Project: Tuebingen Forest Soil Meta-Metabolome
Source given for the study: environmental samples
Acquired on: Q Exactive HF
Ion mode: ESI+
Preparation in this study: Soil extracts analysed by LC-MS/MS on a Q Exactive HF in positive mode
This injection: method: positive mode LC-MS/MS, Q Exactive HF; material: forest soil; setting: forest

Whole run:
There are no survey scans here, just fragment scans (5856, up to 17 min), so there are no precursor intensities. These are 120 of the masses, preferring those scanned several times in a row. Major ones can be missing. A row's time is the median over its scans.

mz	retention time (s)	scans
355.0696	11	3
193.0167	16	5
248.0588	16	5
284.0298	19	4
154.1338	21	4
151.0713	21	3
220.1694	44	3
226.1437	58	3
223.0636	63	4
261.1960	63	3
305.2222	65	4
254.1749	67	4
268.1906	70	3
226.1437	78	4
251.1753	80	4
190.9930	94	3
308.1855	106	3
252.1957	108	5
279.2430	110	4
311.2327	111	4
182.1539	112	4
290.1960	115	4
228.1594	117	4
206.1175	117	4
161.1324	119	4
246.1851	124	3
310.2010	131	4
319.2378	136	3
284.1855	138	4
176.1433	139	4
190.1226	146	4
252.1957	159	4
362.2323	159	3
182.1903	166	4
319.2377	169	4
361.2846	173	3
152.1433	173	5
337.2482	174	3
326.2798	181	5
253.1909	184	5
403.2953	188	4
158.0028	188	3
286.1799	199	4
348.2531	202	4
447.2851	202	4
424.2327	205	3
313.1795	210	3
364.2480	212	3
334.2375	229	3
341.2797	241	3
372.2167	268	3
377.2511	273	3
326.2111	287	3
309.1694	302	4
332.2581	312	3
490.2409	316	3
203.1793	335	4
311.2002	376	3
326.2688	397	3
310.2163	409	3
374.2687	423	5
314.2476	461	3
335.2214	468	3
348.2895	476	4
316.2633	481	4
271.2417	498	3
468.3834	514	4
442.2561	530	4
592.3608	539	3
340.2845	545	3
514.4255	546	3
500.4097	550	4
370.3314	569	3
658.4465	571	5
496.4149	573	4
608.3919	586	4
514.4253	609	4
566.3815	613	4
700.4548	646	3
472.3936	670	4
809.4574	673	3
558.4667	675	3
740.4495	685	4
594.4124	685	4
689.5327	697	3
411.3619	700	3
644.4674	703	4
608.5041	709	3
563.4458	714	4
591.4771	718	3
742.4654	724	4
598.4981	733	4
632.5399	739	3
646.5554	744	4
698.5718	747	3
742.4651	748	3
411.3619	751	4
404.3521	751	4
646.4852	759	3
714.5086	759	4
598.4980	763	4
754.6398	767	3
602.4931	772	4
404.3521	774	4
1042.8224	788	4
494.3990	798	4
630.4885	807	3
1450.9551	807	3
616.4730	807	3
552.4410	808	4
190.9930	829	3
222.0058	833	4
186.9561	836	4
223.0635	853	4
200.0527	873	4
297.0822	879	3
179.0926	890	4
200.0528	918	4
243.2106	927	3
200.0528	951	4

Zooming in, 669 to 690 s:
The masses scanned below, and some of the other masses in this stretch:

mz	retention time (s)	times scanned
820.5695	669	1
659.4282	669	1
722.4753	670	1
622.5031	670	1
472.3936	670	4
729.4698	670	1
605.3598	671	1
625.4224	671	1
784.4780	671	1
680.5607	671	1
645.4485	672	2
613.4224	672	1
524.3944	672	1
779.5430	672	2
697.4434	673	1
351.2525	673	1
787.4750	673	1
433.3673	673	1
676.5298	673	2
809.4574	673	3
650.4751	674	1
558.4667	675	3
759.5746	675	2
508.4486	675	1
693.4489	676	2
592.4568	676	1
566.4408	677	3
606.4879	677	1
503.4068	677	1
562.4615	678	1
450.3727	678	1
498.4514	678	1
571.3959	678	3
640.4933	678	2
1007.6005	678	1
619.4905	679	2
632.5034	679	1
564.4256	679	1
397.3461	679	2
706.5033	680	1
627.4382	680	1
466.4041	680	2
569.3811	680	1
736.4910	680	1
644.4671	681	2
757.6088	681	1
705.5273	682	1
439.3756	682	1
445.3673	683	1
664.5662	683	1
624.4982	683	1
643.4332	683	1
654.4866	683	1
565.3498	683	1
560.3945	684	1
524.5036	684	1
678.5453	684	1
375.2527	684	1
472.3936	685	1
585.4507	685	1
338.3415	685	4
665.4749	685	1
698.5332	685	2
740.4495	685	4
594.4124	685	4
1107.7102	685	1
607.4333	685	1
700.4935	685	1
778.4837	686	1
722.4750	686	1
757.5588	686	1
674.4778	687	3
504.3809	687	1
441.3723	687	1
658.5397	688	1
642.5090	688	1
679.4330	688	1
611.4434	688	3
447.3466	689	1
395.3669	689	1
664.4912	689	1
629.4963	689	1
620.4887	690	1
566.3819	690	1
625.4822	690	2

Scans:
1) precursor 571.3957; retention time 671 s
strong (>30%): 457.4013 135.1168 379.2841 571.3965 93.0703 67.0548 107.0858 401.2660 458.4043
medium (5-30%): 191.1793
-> Ion formula probably C33H56NaO6+.
Peak assignments: 571.3965: precursor; 457.4013: C29H54NaO2+; 401.2660: C23H38NaO4+; 379.2841: C23H39O4+; 191.1793: C14H23+; 107.0858: C8H11+; 93.0703: C7H9+; 67.0548: C5H7+

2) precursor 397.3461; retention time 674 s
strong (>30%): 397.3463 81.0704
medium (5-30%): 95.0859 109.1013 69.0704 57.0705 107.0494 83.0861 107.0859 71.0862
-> C28H45O+; most likely C28H44O as [M+H]+. No structure assigned. Class: Steroids and steroid derivatives.
Peak assignments: 397.3463: precursor; 109.1013: C8H13+; 107.0859: C8H11+; 107.0494: C7H7O+; 95.0859: C7H11+; 83.0861: C6H11+; 81.0704: C6H9+; 71.0862: C5H11+; 69.0704: C5H9+; 57.0705: C4H9+
Possible structures for C28H44O [M+H]+ (probability): campesta-3,5-dien-7-one, CC(C)C(C)CCC(C)C1CCC2C3C(=O)C=C4C=CCCC4(C)C3CCC12C: 10%; something else: 90%

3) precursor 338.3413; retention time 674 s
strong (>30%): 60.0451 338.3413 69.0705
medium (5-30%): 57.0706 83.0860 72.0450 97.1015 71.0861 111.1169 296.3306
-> C22H44NO+; most likely C22H43NO as [M+H]+. No structure assigned.
Peak assignments: 338.3413: precursor; 296.3306: C20H42N+ loss of C2H2O; 111.1169: C8H15+; 97.1015: C7H13+; 83.0860: C6H11+; 72.0450: C3H6NO+; 71.0861: C5H11+; 69.0705: C5H9+; 60.0451: C2H6NO+; 57.0706: C4H9+
Possible structures for C22H43NO [M+H]+ (probability): N-[(E,7R,11R)-3,7,11,15-tetramethylhexadec-2-enyl]acetamide, CC(=O)NCC=C(C)CCCC(C)CCCC(C)CCCC(C)C: 28%; CCCCCCCCC=CCCCCCCCCCCNC(C)=O (in silico): 8%; something else: 64%

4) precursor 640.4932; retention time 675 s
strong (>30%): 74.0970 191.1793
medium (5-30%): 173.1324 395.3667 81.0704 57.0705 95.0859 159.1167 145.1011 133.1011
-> Composition C40H66NO5+; not identified further.
Peak assignments: 395.3667: C29H47+; 191.1793: C14H23+; 95.0859: C7H11+; 81.0704: C6H9+; 57.0705: C4H9+

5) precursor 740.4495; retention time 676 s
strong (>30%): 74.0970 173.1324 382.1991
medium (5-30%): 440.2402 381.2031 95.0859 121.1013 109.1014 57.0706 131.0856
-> Fragments with one fitting formula: 109.1014 C8H13+, 95.0859 C7H11+, 74.0970 C4H12N+.

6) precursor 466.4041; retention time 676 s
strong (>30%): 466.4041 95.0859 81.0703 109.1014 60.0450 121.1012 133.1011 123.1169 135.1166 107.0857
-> Fragments with one fitting formula: 109.1014 C8H13+, 107.0857 C8H11+, 95.0859 C7H11+, 81.0703 C6H9+.

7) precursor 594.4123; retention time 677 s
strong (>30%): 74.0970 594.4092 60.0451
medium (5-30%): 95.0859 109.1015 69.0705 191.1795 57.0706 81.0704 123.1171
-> Fragments with one fitting formula: 109.1015 C8H13+, 95.0859 C7H11+, 81.0704 C6H9+.

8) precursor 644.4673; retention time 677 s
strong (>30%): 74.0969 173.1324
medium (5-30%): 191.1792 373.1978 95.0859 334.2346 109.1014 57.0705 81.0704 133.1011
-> Ion formula probably C42H62NO4+.
Peak assignments: 191.1792: C14H23+; 109.1014: C8H13+; 95.0859: C7H11+; 81.0704: C6H9+; 74.0969: C4H12N+; 57.0705: C4H9+

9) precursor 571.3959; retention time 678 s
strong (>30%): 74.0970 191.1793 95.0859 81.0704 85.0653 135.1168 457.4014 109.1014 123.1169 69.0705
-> Ion formula probably C33H56NaO6+. This ion alone may not settle the call.
Peak assignments: 457.4014: C29H54NaO2+; 191.1793: C14H23+; 109.1014: C8H13+; 95.0859: C7H11+; 85.0653: C5H9O+; 81.0704: C6H9+; 69.0705: C5H9+

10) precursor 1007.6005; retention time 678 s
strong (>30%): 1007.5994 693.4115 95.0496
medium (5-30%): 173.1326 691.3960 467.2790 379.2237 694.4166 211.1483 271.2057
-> Fragments with one fitting formula: 95.0496 C6H7O+.

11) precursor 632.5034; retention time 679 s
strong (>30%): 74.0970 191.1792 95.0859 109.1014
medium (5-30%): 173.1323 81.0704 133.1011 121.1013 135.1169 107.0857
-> Ranked ion formulas (unconfirmed): C42H66NO3+ 0.78. Assuming C42H66NO3+: assigned product ions: 191.1792 C14H23+, 109.1014 C8H13+, 107.0857 C8H11+, 95.0859 C7H11+, 81.0704 C6H9+, 74.0970 C4H12N+.

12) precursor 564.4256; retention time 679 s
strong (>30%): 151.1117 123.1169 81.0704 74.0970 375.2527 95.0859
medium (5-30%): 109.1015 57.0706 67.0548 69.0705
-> Ion formula probably C33H58NO6+.
Peak assignments: 375.2527: C23H35O4+; 151.1117: C10H15O+; 109.1015: C8H13+; 95.0859: C7H11+; 81.0704: C6H9+; 74.0970: C4H12N+; 69.0705: C5H9+; 67.0548: C5H7+; 57.0706: C4H9+

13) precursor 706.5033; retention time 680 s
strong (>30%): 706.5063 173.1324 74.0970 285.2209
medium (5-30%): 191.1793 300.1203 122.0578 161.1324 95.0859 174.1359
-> Fragments with one fitting formula: 95.0859 C7H11+.

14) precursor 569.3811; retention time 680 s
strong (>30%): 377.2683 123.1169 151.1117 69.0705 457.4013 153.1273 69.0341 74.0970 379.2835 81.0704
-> Ion formula probably C33H54NaO6+. This ion alone may not settle the call.
Peak assignments: 377.2683: C23H37O4+; 153.1273: C10H17O+; 151.1117: C10H15O+; 81.0704: C6H9+; 69.0705: C5H9+; 69.0341: C4H5O+

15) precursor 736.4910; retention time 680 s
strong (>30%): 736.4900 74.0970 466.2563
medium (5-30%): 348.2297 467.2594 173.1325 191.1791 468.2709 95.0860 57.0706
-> Fragments with one fitting formula: 95.0860 C7H11+.

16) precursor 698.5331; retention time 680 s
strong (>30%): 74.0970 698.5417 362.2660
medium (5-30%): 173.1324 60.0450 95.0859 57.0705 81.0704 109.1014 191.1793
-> Fragments with one fitting formula: 109.1014 C8H13+, 95.0859 C7H11+, 81.0704 C6H9+, 74.0970 C4H12N+. Ranked ion formulas (unconfirmed): C43H72NO6+ 0.14.

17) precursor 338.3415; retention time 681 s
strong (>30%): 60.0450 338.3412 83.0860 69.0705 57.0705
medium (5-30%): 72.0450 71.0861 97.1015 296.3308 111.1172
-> C22H44NO+; most likely C22H43NO as [M+H]+. No structure assigned.
Peak assignments: 338.3412: precursor; 296.3308: C20H42N+ loss of C2H2O; 111.1172: C8H15+; 97.1015: C7H13+; 83.0860: C6H11+; 72.0450: C3H6NO+; 71.0861: C5H11+; 69.0705: C5H9+; 60.0450: C2H6NO+; 57.0705: C4H9+
Possible structures for C22H43NO [M+H]+ (probability): N-[(E,7R,11R)-3,7,11,15-tetramethylhexadec-2-enyl]acetamide, CC(=O)NCC=C(C)CCCC(C)CCCC(C)CCCC(C)C: 28%; CCCCCCCCC=CCCCCCCCCCCNC(C)=O (in silico): 8%; something else: 64%

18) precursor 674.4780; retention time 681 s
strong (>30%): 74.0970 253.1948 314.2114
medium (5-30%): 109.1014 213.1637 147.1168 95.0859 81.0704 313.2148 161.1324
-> Fragments with one fitting formula: 109.1014 C8H13+, 95.0859 C7H11+, 81.0704 C6H9+.

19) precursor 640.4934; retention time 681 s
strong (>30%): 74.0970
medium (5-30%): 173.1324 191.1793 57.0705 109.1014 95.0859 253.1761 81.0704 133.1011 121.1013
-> Composition C40H66NO5+; not identified further.
Peak assignments: 191.1793: C14H23+; 109.1014: C8H13+; 95.0859: C7H11+; 81.0704: C6H9+; 57.0705: C4H9+

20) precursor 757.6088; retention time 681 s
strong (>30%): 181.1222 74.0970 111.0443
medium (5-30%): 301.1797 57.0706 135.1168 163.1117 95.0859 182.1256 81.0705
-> Fragments with one fitting formula: 163.1117 C11H15O+, 111.0443 C6H7O2+, 95.0859 C7H11+.

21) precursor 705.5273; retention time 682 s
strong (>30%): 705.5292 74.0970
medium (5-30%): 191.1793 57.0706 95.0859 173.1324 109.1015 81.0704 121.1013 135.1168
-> Fragments with one fitting formula: 109.1015 C8H13+, 95.0859 C7H11+, 81.0704 C6H9+, 74.0970 C4H12N+.

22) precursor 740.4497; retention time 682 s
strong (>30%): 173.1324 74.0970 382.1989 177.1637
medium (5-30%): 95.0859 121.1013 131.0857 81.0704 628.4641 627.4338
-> Fragments with one fitting formula: 95.0859 C7H11+, 81.0704 C6H9+, 74.0970 C4H12N+.

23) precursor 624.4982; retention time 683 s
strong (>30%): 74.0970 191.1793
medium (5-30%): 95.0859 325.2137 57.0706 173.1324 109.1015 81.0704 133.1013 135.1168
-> Composition C40H66NO4+; not identified further.
Peak assignments: 191.1793: C14H23+; 109.1015: C8H13+; 95.0859: C7H11+; 81.0704: C6H9+; 57.0706: C4H9+

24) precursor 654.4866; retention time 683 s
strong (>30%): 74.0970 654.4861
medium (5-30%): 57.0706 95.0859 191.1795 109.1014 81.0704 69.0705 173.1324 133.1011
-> Fragments with one fitting formula: 109.1014 C8H13+, 95.0859 C7H11+, 81.0704 C6H9+, 74.0970 C4H12N+.

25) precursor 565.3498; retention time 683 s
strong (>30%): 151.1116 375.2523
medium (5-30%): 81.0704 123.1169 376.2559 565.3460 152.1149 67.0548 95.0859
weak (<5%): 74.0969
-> C33H50NaO6+; most likely C33H50O6 as [M+Na]+. No structure assigned. This ion alone may not settle the call.
Peak assignments: 565.3460: precursor; 375.2523: C23H35O4+; 151.1116: C10H15O+; 95.0859: C7H11+; 81.0704: C6H9+; 67.0548: C5H7+

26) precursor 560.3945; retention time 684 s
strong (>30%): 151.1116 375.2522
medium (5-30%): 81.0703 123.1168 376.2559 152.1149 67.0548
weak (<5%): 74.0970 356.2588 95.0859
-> Elutes with scan 25, and the two masses fit one molecule, C33H50O6, as [M+Na]+ there and [M+NH4]+ here. [M+NH4]+ of TG 30:6, C33H50O6 (rule-based lipid annotation). Sum composition; the individual chains are not resolved.
Peak assignments: 356.2588: C23H34NO2+; 151.1116: C10H15O+; 95.0859: C7H11+; 81.0703: C6H9+; 74.0970: C4H12N+; 67.0548: C5H7+

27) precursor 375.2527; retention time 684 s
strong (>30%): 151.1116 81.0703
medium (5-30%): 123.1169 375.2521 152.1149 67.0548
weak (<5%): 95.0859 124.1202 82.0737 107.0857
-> Composition C23H35O4+; not identified further.
Peak assignments: 375.2521: precursor; 151.1116: C10H15O+; 95.0859: C7H11+; 81.0703: C6H9+; 67.0548: C5H7+

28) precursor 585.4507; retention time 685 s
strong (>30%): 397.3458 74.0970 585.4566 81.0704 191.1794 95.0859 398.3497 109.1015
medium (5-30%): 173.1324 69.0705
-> Fragments with one fitting formula: 109.1015 C8H13+, 95.0859 C7H11+, 81.0704 C6H9+, 74.0970 C4H12N+.

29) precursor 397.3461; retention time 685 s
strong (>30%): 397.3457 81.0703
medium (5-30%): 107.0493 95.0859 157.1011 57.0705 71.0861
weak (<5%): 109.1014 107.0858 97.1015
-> Composition C28H45O+; not identified further. Class: Steroids and steroid derivatives.
Peak assignments: 397.3457: precursor; 109.1014: C8H13+; 107.0858: C8H11+; 107.0493: C7H7O+; 97.1015: C7H13+; 95.0859: C7H11+; 81.0703: C6H9+; 71.0861: C5H11+; 57.0705: C4H9+

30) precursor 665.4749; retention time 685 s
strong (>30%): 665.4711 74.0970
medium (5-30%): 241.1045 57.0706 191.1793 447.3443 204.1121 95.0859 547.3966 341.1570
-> Fragments with one fitting formula: 95.0859 C7H11+.

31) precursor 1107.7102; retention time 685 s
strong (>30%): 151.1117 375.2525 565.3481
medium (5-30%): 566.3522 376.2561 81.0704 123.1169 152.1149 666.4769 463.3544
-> Elutes with scan 26, and the two masses fit one molecule, C33H50O6, as [M+NH4]+ there and [2M+Na]+ here. Without that clue: Fragments with one fitting formula: 151.1117 C10H15O+, 81.0704 C6H9+.

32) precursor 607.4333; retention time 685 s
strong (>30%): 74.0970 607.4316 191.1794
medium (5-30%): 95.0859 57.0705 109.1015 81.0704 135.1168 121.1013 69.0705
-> Fragments with one fitting formula: 109.1015 C8H13+, 95.0859 C7H11+, 81.0704 C6H9+.

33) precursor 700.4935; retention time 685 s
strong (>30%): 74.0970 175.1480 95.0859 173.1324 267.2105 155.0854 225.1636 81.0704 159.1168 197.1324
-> Fragments with one fitting formula: 155.0854 C12H11+, 95.0859 C7H11+, 81.0704 C6H9+.

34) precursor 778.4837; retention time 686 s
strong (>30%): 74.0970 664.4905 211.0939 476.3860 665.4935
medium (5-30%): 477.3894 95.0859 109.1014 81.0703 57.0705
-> Fragments with one fitting formula: 109.1014 C8H13+, 95.0859 C7H11+, 81.0703 C6H9+.

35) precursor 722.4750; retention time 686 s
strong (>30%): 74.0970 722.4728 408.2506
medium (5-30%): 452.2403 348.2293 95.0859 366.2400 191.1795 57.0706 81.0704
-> Fragments with one fitting formula: 95.0859 C7H11+, 81.0704 C6H9+.

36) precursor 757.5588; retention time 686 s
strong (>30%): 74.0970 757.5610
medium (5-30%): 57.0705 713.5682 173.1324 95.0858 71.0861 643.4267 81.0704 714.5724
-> Fragments with one fitting formula: 95.0858 C7H11+, 81.0704 C6H9+.

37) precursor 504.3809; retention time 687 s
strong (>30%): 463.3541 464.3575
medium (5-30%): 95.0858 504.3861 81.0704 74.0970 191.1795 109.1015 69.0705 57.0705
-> Ion formula probably C32H51NNaO2+. This ion alone may not settle the call.
Peak assignments: 504.3861: precursor; 463.3541: C30H48NaO2+ loss of C2H3N; 191.1795: C14H23+; 109.1015: C8H13+; 95.0858: C7H11+; 81.0704: C6H9+; 74.0970: C4H12N+; 69.0705: C5H9+; 57.0705: C4H9+

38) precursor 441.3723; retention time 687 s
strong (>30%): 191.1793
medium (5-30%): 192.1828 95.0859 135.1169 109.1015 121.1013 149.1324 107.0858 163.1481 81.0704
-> Composition C30H49O2+; not identified further. Class: Prenol lipids.
Peak assignments: 191.1793: C14H23+; 163.1481: C12H19+; 109.1015: C8H13+; 107.0858: C8H11+; 95.0859: C7H11+; 81.0704: C6H9+
Possible structures for C30H48O2 [M+H]+ (probability): Oleanolic aldehyde, CC1(C)CCC2(C=O)CCC3(C)C(=CCC4C5(C)CCC(O)C(C)(C)C5CCC43C)C2C1: 10%; something else: 90%

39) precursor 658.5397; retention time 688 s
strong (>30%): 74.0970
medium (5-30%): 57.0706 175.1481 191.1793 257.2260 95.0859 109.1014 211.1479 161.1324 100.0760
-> Ion formula probably C41H72NO5+.
Peak assignments: 257.2260: C19H29+; 211.1479: C16H19+; 191.1793: C14H23+; 175.1481: C13H19+; 109.1014: C8H13+; 100.0760: C5H10NO+; 95.0859: C7H11+; 74.0970: C4H12N+; 57.0706: C4H9+

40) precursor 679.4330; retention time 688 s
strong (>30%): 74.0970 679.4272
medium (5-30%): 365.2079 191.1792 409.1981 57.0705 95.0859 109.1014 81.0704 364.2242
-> Fragments with one fitting formula: 109.1014 C8H13+, 95.0859 C7H11+, 81.0704 C6H9+, 74.0970 C4H12N+.

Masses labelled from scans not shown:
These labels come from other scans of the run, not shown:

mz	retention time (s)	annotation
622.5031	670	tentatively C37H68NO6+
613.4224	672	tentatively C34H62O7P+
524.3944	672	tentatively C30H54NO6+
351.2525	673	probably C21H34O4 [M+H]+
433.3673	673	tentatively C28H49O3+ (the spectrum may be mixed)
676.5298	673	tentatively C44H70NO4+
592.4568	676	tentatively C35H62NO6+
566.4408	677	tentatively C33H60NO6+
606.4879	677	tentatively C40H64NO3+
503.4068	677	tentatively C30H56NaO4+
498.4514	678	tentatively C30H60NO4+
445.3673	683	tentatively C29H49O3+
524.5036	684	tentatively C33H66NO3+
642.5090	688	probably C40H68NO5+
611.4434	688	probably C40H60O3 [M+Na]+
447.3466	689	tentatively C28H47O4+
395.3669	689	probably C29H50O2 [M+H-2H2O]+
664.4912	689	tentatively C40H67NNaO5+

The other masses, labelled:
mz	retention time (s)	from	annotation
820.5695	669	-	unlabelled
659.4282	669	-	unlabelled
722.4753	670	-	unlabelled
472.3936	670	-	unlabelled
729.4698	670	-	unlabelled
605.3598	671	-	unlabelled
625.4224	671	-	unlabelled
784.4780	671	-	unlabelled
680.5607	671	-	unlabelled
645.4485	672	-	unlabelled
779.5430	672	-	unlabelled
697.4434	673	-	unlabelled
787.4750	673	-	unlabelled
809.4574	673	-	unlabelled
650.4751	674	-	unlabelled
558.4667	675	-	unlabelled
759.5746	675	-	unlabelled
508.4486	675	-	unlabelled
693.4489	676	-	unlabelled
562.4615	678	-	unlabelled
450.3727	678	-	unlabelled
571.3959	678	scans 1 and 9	tentatively C33H56NaO6+
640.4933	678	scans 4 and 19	C40H66NO5+
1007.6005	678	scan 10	unlabelled
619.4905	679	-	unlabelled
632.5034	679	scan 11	unlabelled
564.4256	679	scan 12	tentatively C33H58NO6+
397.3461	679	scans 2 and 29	probably C28H44O [M+H]+
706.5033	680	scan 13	unlabelled
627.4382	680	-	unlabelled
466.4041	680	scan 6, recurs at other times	unlabelled (perhaps background, or a peak's tail)
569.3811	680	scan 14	tentatively C33H54NaO6+
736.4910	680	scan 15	unlabelled
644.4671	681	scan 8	tentatively C42H62NO4+
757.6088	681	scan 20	unlabelled
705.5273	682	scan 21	unlabelled
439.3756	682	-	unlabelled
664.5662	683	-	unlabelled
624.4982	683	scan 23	C40H66NO4+
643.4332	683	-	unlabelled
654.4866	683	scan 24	unlabelled
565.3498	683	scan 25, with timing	probably [M+Na]+ of the molecule that gives 560.3945 (TG 30:6)
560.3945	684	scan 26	TG 30:6, C33H50O6 [M+NH4]+
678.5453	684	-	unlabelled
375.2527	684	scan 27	C23H35O4+
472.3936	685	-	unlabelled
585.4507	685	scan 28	unlabelled
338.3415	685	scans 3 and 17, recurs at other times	probably C22H43NO [M+H]+ (perhaps background, or a peak's tail)
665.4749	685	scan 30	unlabelled
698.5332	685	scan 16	unlabelled
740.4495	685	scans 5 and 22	unlabelled
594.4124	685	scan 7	unlabelled
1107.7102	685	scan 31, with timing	probably [2M+Na]+ of the molecule that gives 560.3945 (TG 30:6)
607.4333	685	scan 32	unlabelled
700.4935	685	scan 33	unlabelled
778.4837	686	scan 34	unlabelled
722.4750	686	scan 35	unlabelled
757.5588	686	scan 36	unlabelled
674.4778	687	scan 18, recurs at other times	unlabelled (perhaps background, or a peak's tail)
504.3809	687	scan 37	tentatively C32H51NNaO2+
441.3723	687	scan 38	C30H49O2+
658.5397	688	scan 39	tentatively C41H72NO5+
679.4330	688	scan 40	unlabelled
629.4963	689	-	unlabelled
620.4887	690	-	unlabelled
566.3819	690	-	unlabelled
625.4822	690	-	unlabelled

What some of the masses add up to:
- At 684 s, 3 masses probably come from one molecule, TG 30:6 (C33H50O6): 560.3945 [M+NH4]+, 565.3498 [M+Na]+ and 1107.7102 [2M+Na]+.